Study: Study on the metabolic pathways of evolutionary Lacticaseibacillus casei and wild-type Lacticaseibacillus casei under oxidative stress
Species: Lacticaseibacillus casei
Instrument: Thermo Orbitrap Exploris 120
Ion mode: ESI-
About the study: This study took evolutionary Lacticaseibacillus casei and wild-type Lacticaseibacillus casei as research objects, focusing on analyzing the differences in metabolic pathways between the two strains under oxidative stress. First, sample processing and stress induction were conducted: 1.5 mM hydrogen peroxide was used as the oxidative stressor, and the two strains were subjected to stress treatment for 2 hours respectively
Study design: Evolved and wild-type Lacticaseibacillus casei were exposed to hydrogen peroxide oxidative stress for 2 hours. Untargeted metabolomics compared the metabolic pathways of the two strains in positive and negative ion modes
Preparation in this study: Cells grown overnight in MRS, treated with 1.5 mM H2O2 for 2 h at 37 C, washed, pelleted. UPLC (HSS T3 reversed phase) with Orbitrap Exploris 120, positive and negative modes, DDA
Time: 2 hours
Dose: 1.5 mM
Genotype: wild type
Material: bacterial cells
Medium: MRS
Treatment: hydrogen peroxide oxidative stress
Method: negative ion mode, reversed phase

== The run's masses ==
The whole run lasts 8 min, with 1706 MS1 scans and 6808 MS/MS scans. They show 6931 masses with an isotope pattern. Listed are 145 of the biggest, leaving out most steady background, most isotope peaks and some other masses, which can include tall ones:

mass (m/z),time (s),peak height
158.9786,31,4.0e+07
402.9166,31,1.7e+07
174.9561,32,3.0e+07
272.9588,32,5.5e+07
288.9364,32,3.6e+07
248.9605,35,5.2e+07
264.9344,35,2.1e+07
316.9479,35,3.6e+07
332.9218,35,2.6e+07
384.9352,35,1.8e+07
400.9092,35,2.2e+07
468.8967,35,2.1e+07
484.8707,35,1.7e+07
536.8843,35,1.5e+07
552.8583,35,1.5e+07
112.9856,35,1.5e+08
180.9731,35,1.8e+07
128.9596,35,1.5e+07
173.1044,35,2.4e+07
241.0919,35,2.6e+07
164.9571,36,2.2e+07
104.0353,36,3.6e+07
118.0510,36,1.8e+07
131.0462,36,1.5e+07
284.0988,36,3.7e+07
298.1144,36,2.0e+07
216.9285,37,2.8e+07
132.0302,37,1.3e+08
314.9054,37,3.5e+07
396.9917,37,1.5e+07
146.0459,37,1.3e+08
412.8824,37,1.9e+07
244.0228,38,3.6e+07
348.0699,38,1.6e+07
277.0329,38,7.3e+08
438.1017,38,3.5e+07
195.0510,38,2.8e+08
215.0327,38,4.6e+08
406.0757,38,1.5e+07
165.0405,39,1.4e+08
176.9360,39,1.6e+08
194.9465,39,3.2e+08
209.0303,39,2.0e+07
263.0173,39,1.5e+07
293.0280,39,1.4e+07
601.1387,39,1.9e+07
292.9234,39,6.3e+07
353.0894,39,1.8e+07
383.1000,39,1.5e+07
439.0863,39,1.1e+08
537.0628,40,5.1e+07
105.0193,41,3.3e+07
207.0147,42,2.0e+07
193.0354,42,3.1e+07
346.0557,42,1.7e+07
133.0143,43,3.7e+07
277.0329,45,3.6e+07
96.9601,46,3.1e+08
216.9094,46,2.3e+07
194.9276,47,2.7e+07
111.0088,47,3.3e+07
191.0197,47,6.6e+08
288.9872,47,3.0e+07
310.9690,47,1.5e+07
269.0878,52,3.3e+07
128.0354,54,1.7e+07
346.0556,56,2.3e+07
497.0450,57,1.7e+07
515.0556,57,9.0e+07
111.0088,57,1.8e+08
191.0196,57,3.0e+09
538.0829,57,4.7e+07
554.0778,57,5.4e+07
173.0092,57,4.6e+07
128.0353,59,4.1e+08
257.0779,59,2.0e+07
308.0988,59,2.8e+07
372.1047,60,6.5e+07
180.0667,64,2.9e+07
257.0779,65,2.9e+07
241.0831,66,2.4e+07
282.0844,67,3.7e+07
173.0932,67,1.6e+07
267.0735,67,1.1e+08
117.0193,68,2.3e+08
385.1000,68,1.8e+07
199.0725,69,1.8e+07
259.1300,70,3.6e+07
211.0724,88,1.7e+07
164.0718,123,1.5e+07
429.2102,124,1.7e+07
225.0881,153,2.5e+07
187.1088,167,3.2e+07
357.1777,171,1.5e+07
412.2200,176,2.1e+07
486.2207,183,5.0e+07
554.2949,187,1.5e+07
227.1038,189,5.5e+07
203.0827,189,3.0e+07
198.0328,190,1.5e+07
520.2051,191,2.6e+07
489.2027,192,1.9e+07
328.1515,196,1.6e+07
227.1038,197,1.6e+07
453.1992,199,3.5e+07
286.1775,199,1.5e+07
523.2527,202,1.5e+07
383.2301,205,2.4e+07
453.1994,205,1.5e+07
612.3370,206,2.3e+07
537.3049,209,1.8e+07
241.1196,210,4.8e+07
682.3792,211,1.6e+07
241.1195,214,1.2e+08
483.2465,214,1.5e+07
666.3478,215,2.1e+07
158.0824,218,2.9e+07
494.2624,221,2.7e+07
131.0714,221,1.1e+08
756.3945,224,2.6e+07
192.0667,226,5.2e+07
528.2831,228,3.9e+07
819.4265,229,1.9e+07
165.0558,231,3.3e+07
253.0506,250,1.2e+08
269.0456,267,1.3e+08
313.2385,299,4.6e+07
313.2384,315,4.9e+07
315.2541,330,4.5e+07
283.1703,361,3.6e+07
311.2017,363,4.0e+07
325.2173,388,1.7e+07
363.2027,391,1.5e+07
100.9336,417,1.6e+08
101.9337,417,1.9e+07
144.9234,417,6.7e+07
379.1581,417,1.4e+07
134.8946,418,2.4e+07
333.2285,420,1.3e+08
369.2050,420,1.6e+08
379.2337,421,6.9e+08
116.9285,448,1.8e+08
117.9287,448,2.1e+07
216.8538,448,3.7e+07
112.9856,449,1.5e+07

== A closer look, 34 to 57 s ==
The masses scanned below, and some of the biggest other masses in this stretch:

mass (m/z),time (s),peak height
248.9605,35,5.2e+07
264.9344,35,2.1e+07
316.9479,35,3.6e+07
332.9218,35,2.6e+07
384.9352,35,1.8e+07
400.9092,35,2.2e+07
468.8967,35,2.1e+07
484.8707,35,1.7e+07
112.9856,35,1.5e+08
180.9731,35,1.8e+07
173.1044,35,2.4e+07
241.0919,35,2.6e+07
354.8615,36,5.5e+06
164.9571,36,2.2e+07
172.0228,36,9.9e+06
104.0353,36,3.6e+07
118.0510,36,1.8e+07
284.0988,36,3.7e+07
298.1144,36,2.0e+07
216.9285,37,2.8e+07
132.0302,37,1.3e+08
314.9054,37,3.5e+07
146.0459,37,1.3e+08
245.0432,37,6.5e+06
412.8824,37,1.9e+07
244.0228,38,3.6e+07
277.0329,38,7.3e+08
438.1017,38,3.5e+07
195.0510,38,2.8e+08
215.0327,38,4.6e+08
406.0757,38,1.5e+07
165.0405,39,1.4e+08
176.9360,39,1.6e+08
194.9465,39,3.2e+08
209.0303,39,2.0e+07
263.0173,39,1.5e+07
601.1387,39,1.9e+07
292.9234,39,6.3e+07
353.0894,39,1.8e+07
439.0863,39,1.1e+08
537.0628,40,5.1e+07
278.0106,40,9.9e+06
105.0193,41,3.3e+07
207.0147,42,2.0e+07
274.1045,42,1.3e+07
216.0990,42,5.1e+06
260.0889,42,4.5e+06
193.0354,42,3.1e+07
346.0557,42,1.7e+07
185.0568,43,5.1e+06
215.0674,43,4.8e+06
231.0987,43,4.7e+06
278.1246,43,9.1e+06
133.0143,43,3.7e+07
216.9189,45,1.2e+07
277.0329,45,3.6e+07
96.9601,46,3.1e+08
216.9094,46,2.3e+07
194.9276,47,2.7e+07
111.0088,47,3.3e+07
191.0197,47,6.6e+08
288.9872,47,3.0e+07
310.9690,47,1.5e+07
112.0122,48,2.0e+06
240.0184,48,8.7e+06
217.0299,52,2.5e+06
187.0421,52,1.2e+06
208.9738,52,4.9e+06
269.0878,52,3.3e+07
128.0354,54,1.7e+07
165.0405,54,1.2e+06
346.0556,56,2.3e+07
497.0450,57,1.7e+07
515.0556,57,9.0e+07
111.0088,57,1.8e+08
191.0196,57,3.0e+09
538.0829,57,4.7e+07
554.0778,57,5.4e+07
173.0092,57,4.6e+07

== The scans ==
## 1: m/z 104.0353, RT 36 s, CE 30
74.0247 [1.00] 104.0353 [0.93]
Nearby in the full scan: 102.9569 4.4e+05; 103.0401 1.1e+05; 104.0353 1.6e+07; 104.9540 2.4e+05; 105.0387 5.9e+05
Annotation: Best structure, with high confidence: SERINE, NC(CO)C(=O)O (C3H7NO3, [M-H]-).
Annotated peaks:
  m/z 104.0353 C3H6NO3- (precursor)
  m/z 74.0247 C2H4NO2- glycinate
Chance of each structure for C3H7NO3 [M-H]-:
  SERINE, NC(CO)C(=O)O: 0.91
  none of these: 0.09

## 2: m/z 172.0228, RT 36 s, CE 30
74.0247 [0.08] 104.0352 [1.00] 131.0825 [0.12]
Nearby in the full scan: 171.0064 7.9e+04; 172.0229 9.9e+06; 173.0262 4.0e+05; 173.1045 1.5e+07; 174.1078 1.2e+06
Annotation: Appears at about the same time as scan 1, and the two masses fit one molecule, C3H7NO3, as [M-H]- there and [M-H+HCOONa]- here. [M-H+HCOONa]- of C3H7NO3, probably SERINE, NC(CO)C(=O)O. Likely class: Carboxylic acids and derivatives. This ion alone may not settle the call.
Annotated peaks:
  m/z 104.0352 C3H6NO3- (CHNaO2 lost)
  m/z 74.0247 C2H4NO2- glycinate

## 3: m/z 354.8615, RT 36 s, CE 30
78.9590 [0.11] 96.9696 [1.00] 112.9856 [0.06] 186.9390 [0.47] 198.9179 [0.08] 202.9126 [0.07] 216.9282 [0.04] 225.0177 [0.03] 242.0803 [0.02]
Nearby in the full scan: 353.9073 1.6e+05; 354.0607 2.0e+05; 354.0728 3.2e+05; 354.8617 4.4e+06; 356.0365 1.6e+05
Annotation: Reads as inorganic or metal-containing ion.

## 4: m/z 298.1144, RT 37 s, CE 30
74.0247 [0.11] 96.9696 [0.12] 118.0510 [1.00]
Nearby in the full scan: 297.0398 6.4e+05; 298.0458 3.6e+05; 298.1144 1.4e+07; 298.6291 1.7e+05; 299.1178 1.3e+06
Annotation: The ion is C10H20NO9-.
Annotated peaks:
  m/z 118.0510 C4H8NO3-
  m/z 74.0247 C2H4NO2-

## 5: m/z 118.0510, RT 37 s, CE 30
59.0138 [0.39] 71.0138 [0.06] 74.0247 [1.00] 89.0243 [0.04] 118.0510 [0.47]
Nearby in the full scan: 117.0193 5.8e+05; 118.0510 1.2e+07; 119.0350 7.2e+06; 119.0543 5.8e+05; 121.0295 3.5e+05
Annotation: Elutes with scan 4, which has this ion among its fragments, so it may be a piece broken off in the ion source. From this scan alone: The ion is C4H8NO3-. Likely class: Carboxylic acids and derivatives.
Annotated peaks:
  m/z 118.0510 C4H8NO3- (precursor)
  m/z 74.0247 C2H4NO2- (C2H4O lost)
  m/z 71.0138 C3H3O2- (CH5NO lost)
  m/z 59.0138 C2H3O2- (C2H5NO lost)

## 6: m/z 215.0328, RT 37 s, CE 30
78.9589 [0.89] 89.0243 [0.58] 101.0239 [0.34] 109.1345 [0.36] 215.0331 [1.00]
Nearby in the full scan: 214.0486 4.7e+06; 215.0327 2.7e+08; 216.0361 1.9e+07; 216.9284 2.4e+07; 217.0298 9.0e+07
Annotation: Ion C5H12O7P-, likely [M-H]- of C5H13O7P; structure open. Likely class: Organic phosphoric acids and derivatives.
Annotated peaks:
  m/z 215.0331 C5H12O7P- (precursor)
  m/z 101.0239 C4H5O3-
  m/z 89.0243 C3H5O3-
  m/z 78.9589 O3P-
Chance of each structure for C5H13O7P [M-H]-:
  2-C-Methylerythritol 4-phosphate, CC(O)(CO)C(O)COP(=O)(O)O: 0.38
  2,2,2-trimethoxyethyl dihydrogen phosphate, COC(COP(=O)(O)O)(OC)OC: 0.06
  none of these: 0.56

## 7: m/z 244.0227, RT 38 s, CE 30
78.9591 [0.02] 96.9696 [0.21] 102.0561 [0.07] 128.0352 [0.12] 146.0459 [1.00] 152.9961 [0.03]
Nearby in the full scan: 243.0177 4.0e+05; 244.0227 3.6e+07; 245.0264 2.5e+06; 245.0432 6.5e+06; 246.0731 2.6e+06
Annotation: Ion formula probably C5H11NO8P-. Likely class: Carboxylic acids and derivatives.
Annotated peaks:
  m/z 146.0459 C5H8NO4- (H3PO4 lost)
  m/z 128.0352 C5H6NO3-
  m/z 102.0561 C4H8NO2-
  m/z 96.9696 H2O4P-

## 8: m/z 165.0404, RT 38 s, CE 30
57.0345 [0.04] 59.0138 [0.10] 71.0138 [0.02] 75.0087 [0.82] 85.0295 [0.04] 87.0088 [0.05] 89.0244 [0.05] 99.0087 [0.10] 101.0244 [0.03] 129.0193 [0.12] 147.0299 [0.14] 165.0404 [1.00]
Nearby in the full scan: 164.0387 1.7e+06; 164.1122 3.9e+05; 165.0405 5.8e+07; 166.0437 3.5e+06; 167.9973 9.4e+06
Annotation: The ion is C5H9O6-. Likely class: Organooxygen compounds.
Annotated peaks:
  m/z 165.0404 C5H9O6- (precursor)
  m/z 147.0299 C5H7O5- (H2O lost)
  m/z 129.0193 C5H5O4- (2 H2O lost)
  m/z 99.0087 C4H3O3-
  m/z 89.0244 C3H5O3- (C2H4O3 lost)
  m/z 87.0088 C3H3O3- (C2H6O3 lost)
  m/z 85.0295 C4H5O2- (CH4O4 lost)
  m/z 75.0087 C2H3O3- (C3H6O3 lost)
  m/z 59.0138 C2H3O2-
  m/z 57.0345 C3H5O-

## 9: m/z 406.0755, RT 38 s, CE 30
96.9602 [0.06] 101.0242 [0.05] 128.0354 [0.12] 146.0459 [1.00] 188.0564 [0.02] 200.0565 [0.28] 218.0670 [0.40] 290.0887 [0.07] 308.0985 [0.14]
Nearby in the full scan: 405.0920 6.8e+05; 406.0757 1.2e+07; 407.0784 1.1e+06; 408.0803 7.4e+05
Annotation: Level 4: C11H22NO13P | [M-H]-.
Annotated peaks:
  m/z 308.0985 C11H18NO9- (H3PO4 lost)
  m/z 218.0670 C8H12NO6-
  m/z 200.0565 C8H10NO5-
  m/z 146.0459 C5H8NO4-
  m/z 128.0354 C5H6NO3-
  m/z 101.0242 C4H5O3-

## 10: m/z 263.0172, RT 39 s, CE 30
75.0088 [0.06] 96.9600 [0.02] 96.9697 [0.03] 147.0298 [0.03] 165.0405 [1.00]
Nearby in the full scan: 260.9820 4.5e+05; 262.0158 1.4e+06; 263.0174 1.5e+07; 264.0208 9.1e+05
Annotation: Level 4: C5H13O10P | [M-H]-.
Annotated peaks:
  m/z 165.0405 C5H9O6- (H3PO4 lost)
  m/z 75.0088 C2H3O3-

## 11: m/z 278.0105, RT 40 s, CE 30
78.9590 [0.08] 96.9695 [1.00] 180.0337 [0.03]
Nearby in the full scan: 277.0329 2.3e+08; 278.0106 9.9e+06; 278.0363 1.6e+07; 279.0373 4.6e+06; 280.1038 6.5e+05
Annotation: Ion C5H13NO8PS-, likely [M-H]- of C5H14NO8PS; structure open.
Annotated peaks:
  m/z 96.9695 H2O4P-
  m/z 78.9590 O3P-
Chance of each structure for C5H14NO8PS [M-H]-:
  CS(=O)(=O)NCC(O)C(O)COP(=O)(O)O (in silico): 0.08
  O=P(O)(O)OCC(O)CNCCS(=O)(=O)O (in silico): 0.06
  none of these: 0.86

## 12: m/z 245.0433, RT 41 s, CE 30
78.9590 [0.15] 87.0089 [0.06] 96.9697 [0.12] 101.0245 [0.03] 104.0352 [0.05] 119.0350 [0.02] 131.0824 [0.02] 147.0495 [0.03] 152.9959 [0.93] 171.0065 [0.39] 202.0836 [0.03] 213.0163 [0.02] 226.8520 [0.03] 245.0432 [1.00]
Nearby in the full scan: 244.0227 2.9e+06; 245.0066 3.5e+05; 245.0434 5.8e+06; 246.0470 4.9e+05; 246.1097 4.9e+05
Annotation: The ion is C6H14O8P-.
Annotated peaks:
  m/z 245.0432 C6H14O8P- (precursor)
  m/z 171.0065 C3H8O6P- (C3H6O2 lost)
  m/z 152.9959 C3H6O5P- (C3H8O3 lost)
  m/z 96.9697 H2O4P-
  m/z 87.0089 C3H3O3-
  m/z 78.9590 O3P-

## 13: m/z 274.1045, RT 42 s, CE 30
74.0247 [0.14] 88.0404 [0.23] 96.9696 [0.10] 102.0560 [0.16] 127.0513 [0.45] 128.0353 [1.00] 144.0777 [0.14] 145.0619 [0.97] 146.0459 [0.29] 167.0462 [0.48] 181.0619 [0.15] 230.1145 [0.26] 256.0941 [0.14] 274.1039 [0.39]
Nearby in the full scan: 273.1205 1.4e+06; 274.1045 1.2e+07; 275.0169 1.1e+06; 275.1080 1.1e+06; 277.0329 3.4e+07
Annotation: Ion C10H16N3O6-, likely [M-H]- of C10H17N3O6; structure open.
Annotated peaks:
  m/z 274.1039 C10H16N3O6- (precursor)
  m/z 256.0941 C10H14N3O5- (H2O lost)
  m/z 230.1145 C9H16N3O4- (CO2 lost)
  m/z 181.0619 C8H9N2O3- (C2H7NO3 lost)
  m/z 167.0462 C7H7N2O3-
  m/z 146.0459 C5H8NO4-
  m/z 145.0619 C5H9N2O3-
  m/z 144.0777 C5H10N3O2-
  m/z 128.0353 C5H6NO3-
  m/z 127.0513 C5H7N2O2-
  m/z 102.0560 C4H8NO2-
  m/z 88.0404 C3H6NO2-
  m/z 74.0247 C2H4NO2-
Chance of each structure for C10H17N3O6 [M-H]-:
  Ala-Gly-Glu, CC(N)C(=O)NCC(=O)NC(CCC(=O)O)C(=O)O: 0.18
  Gly-Ala-Glu, CC(NC(=O)CN)C(=O)NC(CCC(=O)O)C(=O)O: 0.04
  none of these: 0.78

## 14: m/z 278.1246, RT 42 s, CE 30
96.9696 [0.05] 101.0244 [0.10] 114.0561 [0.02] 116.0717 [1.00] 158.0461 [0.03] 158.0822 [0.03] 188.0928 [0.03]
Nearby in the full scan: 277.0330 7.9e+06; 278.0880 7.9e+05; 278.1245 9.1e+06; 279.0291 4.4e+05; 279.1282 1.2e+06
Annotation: The ion is C11H20NO7-.
Annotated peaks:
  m/z 116.0717 C5H10NO2-
  m/z 101.0244 C4H5O3-

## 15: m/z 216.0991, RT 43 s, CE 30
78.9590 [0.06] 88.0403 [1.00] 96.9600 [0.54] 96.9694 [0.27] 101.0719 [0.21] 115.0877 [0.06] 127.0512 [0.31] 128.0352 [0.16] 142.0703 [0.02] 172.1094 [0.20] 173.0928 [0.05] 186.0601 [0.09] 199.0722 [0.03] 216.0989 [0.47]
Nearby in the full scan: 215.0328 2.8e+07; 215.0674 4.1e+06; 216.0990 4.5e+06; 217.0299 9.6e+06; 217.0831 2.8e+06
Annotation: Ion C8H14N3O4-, likely [M-H]- of C8H15N3O4; structure open.
Annotated peaks:
  m/z 216.0989 C8H14N3O4- (precursor)
  m/z 173.0928 C7H13N2O3- (HNCO lost)
  m/z 172.1094 C7H14N3O2- (CO2 lost)
  m/z 128.0352 C5H6NO3- (C3H8N2O lost)
  m/z 127.0512 C5H7N2O2- (C3H7NO2 lost)
  m/z 115.0877 C5H11N2O-
  m/z 101.0719 C4H9N2O-
  m/z 88.0403 C3H6NO2-

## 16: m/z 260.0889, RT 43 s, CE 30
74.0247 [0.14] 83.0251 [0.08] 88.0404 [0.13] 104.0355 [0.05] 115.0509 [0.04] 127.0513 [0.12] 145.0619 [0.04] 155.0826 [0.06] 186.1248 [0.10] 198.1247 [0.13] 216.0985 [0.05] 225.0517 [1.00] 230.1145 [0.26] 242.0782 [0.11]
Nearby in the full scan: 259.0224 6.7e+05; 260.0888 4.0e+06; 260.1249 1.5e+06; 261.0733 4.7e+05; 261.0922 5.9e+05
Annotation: Ion C9H14N3O6-, likely [M-H]- of C9H15N3O6; structure open.
Annotated peaks:
  m/z 242.0782 C9H12N3O5- (H2O lost)
  m/z 225.0517 C9H9N2O5- (H2O + NH3 lost)
  m/z 216.0985 C8H14N3O4- (CO2 lost)
  m/z 155.0826 C7H11N2O2-
  m/z 145.0619 C5H9N2O3-
  m/z 127.0513 C5H7N2O2-
  m/z 104.0355 C3H6NO3-
  m/z 88.0404 C3H6NO2-
  m/z 83.0251 C3H3N2O-
  m/z 74.0247 C2H4NO2-

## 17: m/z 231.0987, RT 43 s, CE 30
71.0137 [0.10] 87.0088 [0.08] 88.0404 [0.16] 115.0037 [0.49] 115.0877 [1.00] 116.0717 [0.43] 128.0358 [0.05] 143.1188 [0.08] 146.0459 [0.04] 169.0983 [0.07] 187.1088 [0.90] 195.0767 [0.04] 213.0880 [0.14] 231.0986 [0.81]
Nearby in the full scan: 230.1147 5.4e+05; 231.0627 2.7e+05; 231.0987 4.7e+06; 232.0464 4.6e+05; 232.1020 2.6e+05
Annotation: The ion is C9H15N2O5-. Likely class: Carboxylic acids and derivatives.
Annotated peaks:
  m/z 231.0986 C9H15N2O5- (precursor)
  m/z 213.0880 C9H13N2O4- (H2O lost)
  m/z 187.1088 C8H15N2O3- (CO2 lost)
  m/z 169.0983 C8H13N2O2- (CH2O3 lost)
  m/z 146.0459 C5H8NO4- (C4H7NO lost)
  m/z 143.1188 C7H15N2O- (C2O4 lost)
  m/z 128.0358 C5H6NO3-
  m/z 116.0717 C5H10NO2-
  m/z 115.0877 C5H11N2O-
  m/z 115.0037 C4H3O4-
  m/z 88.0404 C3H6NO2-
  m/z 87.0088 C3H3O3-
  m/z 71.0137 C3H3O2-

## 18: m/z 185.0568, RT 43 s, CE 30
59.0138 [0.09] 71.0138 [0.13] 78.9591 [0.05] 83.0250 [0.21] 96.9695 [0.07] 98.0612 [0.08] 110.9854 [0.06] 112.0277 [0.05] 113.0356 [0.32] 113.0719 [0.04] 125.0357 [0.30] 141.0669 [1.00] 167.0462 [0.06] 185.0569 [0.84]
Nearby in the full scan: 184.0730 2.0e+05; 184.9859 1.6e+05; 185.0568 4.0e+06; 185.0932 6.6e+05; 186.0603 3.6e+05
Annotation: The ion is C7H9N2O4-. Likely class: Carboxylic acids and derivatives.
Annotated peaks:
  m/z 185.0569 C7H9N2O4- (precursor)
  m/z 167.0462 C7H7N2O3- (H2O lost)
  m/z 141.0669 C6H9N2O2- (CO2 lost)
  m/z 125.0357 C5H5N2O2- (C2H4O2 lost)
  m/z 113.0719 C5H9N2O- (C2O3 lost)
  m/z 113.0356 C4H5N2O2- (C3H4O2 lost)
  m/z 98.0612 C5H8NO- (C2HNO3 lost)
  m/z 83.0250 C3H3N2O-
  m/z 71.0138 C3H3O2-
  m/z 59.0138 C2H3O2-

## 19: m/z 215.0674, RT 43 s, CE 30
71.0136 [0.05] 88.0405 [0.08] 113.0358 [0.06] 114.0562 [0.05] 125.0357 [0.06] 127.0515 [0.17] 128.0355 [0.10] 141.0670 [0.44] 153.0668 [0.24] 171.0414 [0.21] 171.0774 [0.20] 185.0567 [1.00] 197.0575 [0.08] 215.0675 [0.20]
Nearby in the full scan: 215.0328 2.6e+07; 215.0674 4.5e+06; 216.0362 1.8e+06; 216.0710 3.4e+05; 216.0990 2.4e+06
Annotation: Ion C8H11N2O5-, likely [M-H]- of C8H12N2O5; structure open. Likely class: Carboxylic acids and derivatives.
Annotated peaks:
  m/z 215.0675 C8H11N2O5- (precursor)
  m/z 197.0575 C8H9N2O4- (H2O lost)
  m/z 185.0567 C7H9N2O4- (CH2O lost)
  m/z 171.0774 C7H11N2O3- (CO2 lost)
  m/z 171.0414 C6H7N2O4- (C2H4O lost)
  m/z 153.0668 C7H9N2O2- (CH2O3 lost)
  m/z 141.0670 C6H9N2O2- (C2H2O3 lost)
  m/z 128.0355 C5H6NO3- (C3H5NO2 lost)
  m/z 127.0515 C5H7N2O2- (C3H4O3 lost)
  m/z 125.0357 C5H5N2O2- (C3H6O3 lost)
  m/z 114.0562 C5H8NO2-
  m/z 113.0358 C4H5N2O2-
  m/z 88.0405 C3H6NO2-
  m/z 71.0136 C3H3O2-
Chance of each structure for C8H12N2O5 [M-H]-:
  O=C1CCC(C(=O)NC(CO)C(=O)O)N1: 0.22
  3-[5-(hydroxymethyl)-3,6-dioxopiperazin-2-yl]propanoic acid, O=C(O)CCC1NC(=O)C(CO)NC1=O (in silico): 0.08
  none of these: 0.70

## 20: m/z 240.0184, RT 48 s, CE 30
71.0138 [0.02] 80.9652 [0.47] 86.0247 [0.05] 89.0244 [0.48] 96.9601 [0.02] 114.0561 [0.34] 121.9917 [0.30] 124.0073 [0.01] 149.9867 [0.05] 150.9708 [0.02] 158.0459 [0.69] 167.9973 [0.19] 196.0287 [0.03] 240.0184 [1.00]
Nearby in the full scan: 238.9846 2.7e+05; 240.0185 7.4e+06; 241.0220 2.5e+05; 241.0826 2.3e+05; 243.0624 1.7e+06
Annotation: Ion C6H10NO7S-, likely [M-H]- of C6H11NO7S; structure open. Likely class: Carboxylic acids and derivatives.
Annotated peaks:
  m/z 240.0184 C6H10NO7S- (precursor)
  m/z 196.0287 C5H10NO5S- (CO2 lost)
  m/z 167.9973 C3H6NO5S- (C3H4O2 lost)
  m/z 158.0459 C6H8NO4- (H2O3S lost)
  m/z 149.9867 C3H4NO4S- (C3H6O3 lost)
  m/z 121.9917 C2H4NO3S-
  m/z 114.0561 C5H8NO2-
  m/z 89.0244 C3H5O3-
  m/z 86.0247 C3H4NO2-
  m/z 80.9652 HO3S-
Chance of each structure for C6H11NO7S [M-H]-:
  CC(O)C(=O)NC(CS(=O)(=O)O)C(=O)O (in silico): 0.14
  CC(OC(=O)C(N)CS(=O)(=O)O)C(=O)O (in silico): 0.07
  none of these: 0.79

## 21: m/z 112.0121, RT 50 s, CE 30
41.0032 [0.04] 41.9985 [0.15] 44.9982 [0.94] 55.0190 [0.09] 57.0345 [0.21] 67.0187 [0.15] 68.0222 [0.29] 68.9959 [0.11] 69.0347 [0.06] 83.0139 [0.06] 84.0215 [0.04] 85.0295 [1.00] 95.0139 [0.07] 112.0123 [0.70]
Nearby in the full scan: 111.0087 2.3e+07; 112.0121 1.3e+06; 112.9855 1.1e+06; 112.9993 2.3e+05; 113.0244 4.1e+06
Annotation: The ion is C5H3O3-. What was isolated is the M+1 isotope of that ion.

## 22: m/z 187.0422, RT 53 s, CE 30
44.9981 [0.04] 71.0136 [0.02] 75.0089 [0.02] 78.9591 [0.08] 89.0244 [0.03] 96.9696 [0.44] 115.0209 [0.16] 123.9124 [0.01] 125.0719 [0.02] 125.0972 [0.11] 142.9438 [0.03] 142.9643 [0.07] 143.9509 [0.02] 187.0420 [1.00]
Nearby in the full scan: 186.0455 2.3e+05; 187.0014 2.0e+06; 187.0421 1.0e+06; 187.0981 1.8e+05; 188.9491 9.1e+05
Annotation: By mass alone: 89.0244 C3H5O3-. The spectrum may be mixed.

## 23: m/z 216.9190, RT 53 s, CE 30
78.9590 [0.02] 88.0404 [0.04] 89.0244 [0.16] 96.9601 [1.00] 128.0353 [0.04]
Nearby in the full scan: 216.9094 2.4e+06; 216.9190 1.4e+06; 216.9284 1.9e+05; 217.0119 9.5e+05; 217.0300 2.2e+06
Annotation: Reads as inorganic or metal-containing ion. This scan alone may not settle the call. The spectrum may be mixed.

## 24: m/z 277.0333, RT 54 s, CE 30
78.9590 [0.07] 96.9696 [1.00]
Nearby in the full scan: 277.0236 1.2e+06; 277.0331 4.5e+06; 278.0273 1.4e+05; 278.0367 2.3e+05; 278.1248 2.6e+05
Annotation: The ion is C6H14O10P-. Likely class: Organic phosphoric acids and derivatives.
Annotated peaks:
  m/z 96.9696 H2O4P-
  m/z 78.9590 O3P-

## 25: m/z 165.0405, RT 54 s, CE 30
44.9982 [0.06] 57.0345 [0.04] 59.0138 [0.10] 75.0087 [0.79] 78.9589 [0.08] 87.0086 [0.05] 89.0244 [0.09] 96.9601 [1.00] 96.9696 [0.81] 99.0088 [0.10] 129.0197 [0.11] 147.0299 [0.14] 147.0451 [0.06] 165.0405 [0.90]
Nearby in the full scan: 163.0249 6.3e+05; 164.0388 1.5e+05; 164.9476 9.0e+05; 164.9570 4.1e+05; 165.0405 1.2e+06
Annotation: The ion is C5H9O6-. The spectrum may be mixed.

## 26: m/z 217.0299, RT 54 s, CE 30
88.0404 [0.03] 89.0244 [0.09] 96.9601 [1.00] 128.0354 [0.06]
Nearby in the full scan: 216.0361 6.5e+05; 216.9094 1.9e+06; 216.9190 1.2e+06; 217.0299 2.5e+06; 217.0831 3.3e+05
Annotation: Reads as inorganic or metal-containing ion. The spectrum may be mixed.

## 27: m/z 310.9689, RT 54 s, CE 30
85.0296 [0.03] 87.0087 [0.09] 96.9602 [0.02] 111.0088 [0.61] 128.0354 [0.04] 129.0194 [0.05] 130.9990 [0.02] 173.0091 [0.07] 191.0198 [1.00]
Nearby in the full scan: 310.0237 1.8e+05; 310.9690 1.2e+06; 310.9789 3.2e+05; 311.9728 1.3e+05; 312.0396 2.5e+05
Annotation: The ion is C6H8NaO11S-. This ion alone may not settle the call. Some main peaks are unassigned, so the spectrum may be mixed.

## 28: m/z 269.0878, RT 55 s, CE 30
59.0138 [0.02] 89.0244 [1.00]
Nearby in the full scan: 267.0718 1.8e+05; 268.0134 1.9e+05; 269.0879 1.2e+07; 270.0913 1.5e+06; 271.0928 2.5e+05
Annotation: The ion is C9H17O9-.
Annotated peaks:
  m/z 89.0244 C3H5O3-

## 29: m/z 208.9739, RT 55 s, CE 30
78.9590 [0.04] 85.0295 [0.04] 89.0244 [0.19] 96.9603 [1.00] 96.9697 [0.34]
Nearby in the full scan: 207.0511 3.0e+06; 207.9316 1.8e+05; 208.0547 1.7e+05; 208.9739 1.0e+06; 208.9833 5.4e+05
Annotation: Reads as inorganic or metal-containing ion.

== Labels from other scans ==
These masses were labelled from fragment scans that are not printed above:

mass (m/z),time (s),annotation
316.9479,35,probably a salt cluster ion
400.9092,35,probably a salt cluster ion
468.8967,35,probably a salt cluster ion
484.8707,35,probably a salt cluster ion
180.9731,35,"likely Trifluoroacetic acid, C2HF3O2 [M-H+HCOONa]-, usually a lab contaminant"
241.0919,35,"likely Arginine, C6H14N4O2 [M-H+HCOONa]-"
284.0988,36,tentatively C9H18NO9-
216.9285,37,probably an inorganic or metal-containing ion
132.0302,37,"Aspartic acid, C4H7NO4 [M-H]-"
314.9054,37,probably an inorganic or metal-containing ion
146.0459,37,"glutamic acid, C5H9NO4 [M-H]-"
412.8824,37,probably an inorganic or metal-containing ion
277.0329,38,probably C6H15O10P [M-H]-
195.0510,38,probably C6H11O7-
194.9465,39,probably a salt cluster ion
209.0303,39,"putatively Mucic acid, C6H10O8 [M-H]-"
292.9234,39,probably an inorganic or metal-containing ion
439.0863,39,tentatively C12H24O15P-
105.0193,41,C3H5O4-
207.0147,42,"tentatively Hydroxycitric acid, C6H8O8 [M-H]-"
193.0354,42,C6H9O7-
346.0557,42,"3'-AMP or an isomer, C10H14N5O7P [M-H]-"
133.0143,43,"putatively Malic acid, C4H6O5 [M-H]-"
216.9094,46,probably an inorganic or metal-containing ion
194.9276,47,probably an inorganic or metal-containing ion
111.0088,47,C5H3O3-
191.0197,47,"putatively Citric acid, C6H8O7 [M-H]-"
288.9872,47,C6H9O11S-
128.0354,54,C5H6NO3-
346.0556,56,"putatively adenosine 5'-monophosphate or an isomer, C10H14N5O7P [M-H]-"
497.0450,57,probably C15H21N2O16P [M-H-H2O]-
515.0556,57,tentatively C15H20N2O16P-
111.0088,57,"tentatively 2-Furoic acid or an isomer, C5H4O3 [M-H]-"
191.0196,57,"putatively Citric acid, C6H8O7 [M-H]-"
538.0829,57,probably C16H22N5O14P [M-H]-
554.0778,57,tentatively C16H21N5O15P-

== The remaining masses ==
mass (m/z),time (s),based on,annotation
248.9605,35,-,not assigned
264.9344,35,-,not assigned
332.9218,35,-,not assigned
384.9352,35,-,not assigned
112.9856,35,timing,"probably [M-H]- of the molecule that gives 180.9731 (likely Trifluoroacetic acid), usually a lab contaminant"
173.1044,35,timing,probably [M-H]- of the molecule that gives 241.0919 (likely Arginine)
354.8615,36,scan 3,probably an inorganic or metal-containing ion
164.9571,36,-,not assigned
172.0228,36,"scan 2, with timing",probably [M-H+HCOONa]- of the molecule that gives 104.0353 (SERINE)
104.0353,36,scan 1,"SERINE, C3H7NO3 [M-H]-"
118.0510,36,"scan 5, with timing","C4H8NO3-, probably an in-source fragment of the molecule that gives 298.1144 (C10H20NO9-)"
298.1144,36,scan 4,C10H20NO9-
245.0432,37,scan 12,C6H14O8P-
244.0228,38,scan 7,tentatively C5H11NO8P-
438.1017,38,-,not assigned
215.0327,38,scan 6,probably C5H13O7P [M-H]-
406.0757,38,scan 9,probably C11H22NO13P [M-H]-
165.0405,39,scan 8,C5H9O6-
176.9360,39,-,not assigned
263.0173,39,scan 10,probably C5H13O10P [M-H]-
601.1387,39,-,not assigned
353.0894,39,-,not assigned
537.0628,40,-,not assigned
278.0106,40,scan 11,probably C5H14NO8PS [M-H]-
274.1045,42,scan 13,probably C10H17N3O6 [M-H]-
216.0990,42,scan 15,probably C8H15N3O4 [M-H]-
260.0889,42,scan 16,probably C9H15N3O6 [M-H]-
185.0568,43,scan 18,C7H9N2O4-
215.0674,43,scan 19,probably C8H12N2O5 [M-H]-
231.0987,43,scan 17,C9H15N2O5-
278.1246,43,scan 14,C11H20NO7-
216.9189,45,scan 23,probably an inorganic or metal-containing ion
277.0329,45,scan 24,C6H14O10P-
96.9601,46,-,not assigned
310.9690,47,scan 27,probably C6H8NaO11S- (the spectrum may be mixed)
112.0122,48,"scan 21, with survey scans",probably an isotope peak of 111.0088
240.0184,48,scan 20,probably C6H11NO7S [M-H]-
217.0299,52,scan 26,probably an inorganic or metal-containing ion
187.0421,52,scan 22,not assigned
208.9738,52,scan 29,probably an inorganic or metal-containing ion
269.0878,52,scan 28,C9H17O9-
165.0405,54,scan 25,probably C5H9O6- (the spectrum may be mixed)
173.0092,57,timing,probably [M-H-H2O]- of the molecule that gives 191.0196 (putatively Citric acid)

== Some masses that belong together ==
- At 35 s, 2 masses probably come from one molecule, likely Trifluoroacetic acid (C2HF3O2), usually a lab contaminant: 180.9731 [M-H+HCOONa]- and 112.9856 [M-H]-.
- At 35 s, 2 masses probably come from one molecule, likely Arginine (C6H14N4O2): 241.0919 [M-H+HCOONa]- and 173.1044 [M-H]-.
- At 36 s, 2 masses probably come from one molecule, SERINE (C3H7NO3): 104.0353 [M-H]- and 172.0228 [M-H+HCOONa]-.
- At 57 s, 2 masses probably come from one molecule, putatively Citric acid (C6H8O7): 191.0196 [M-H]- and 173.0092 [M-H-H2O]-.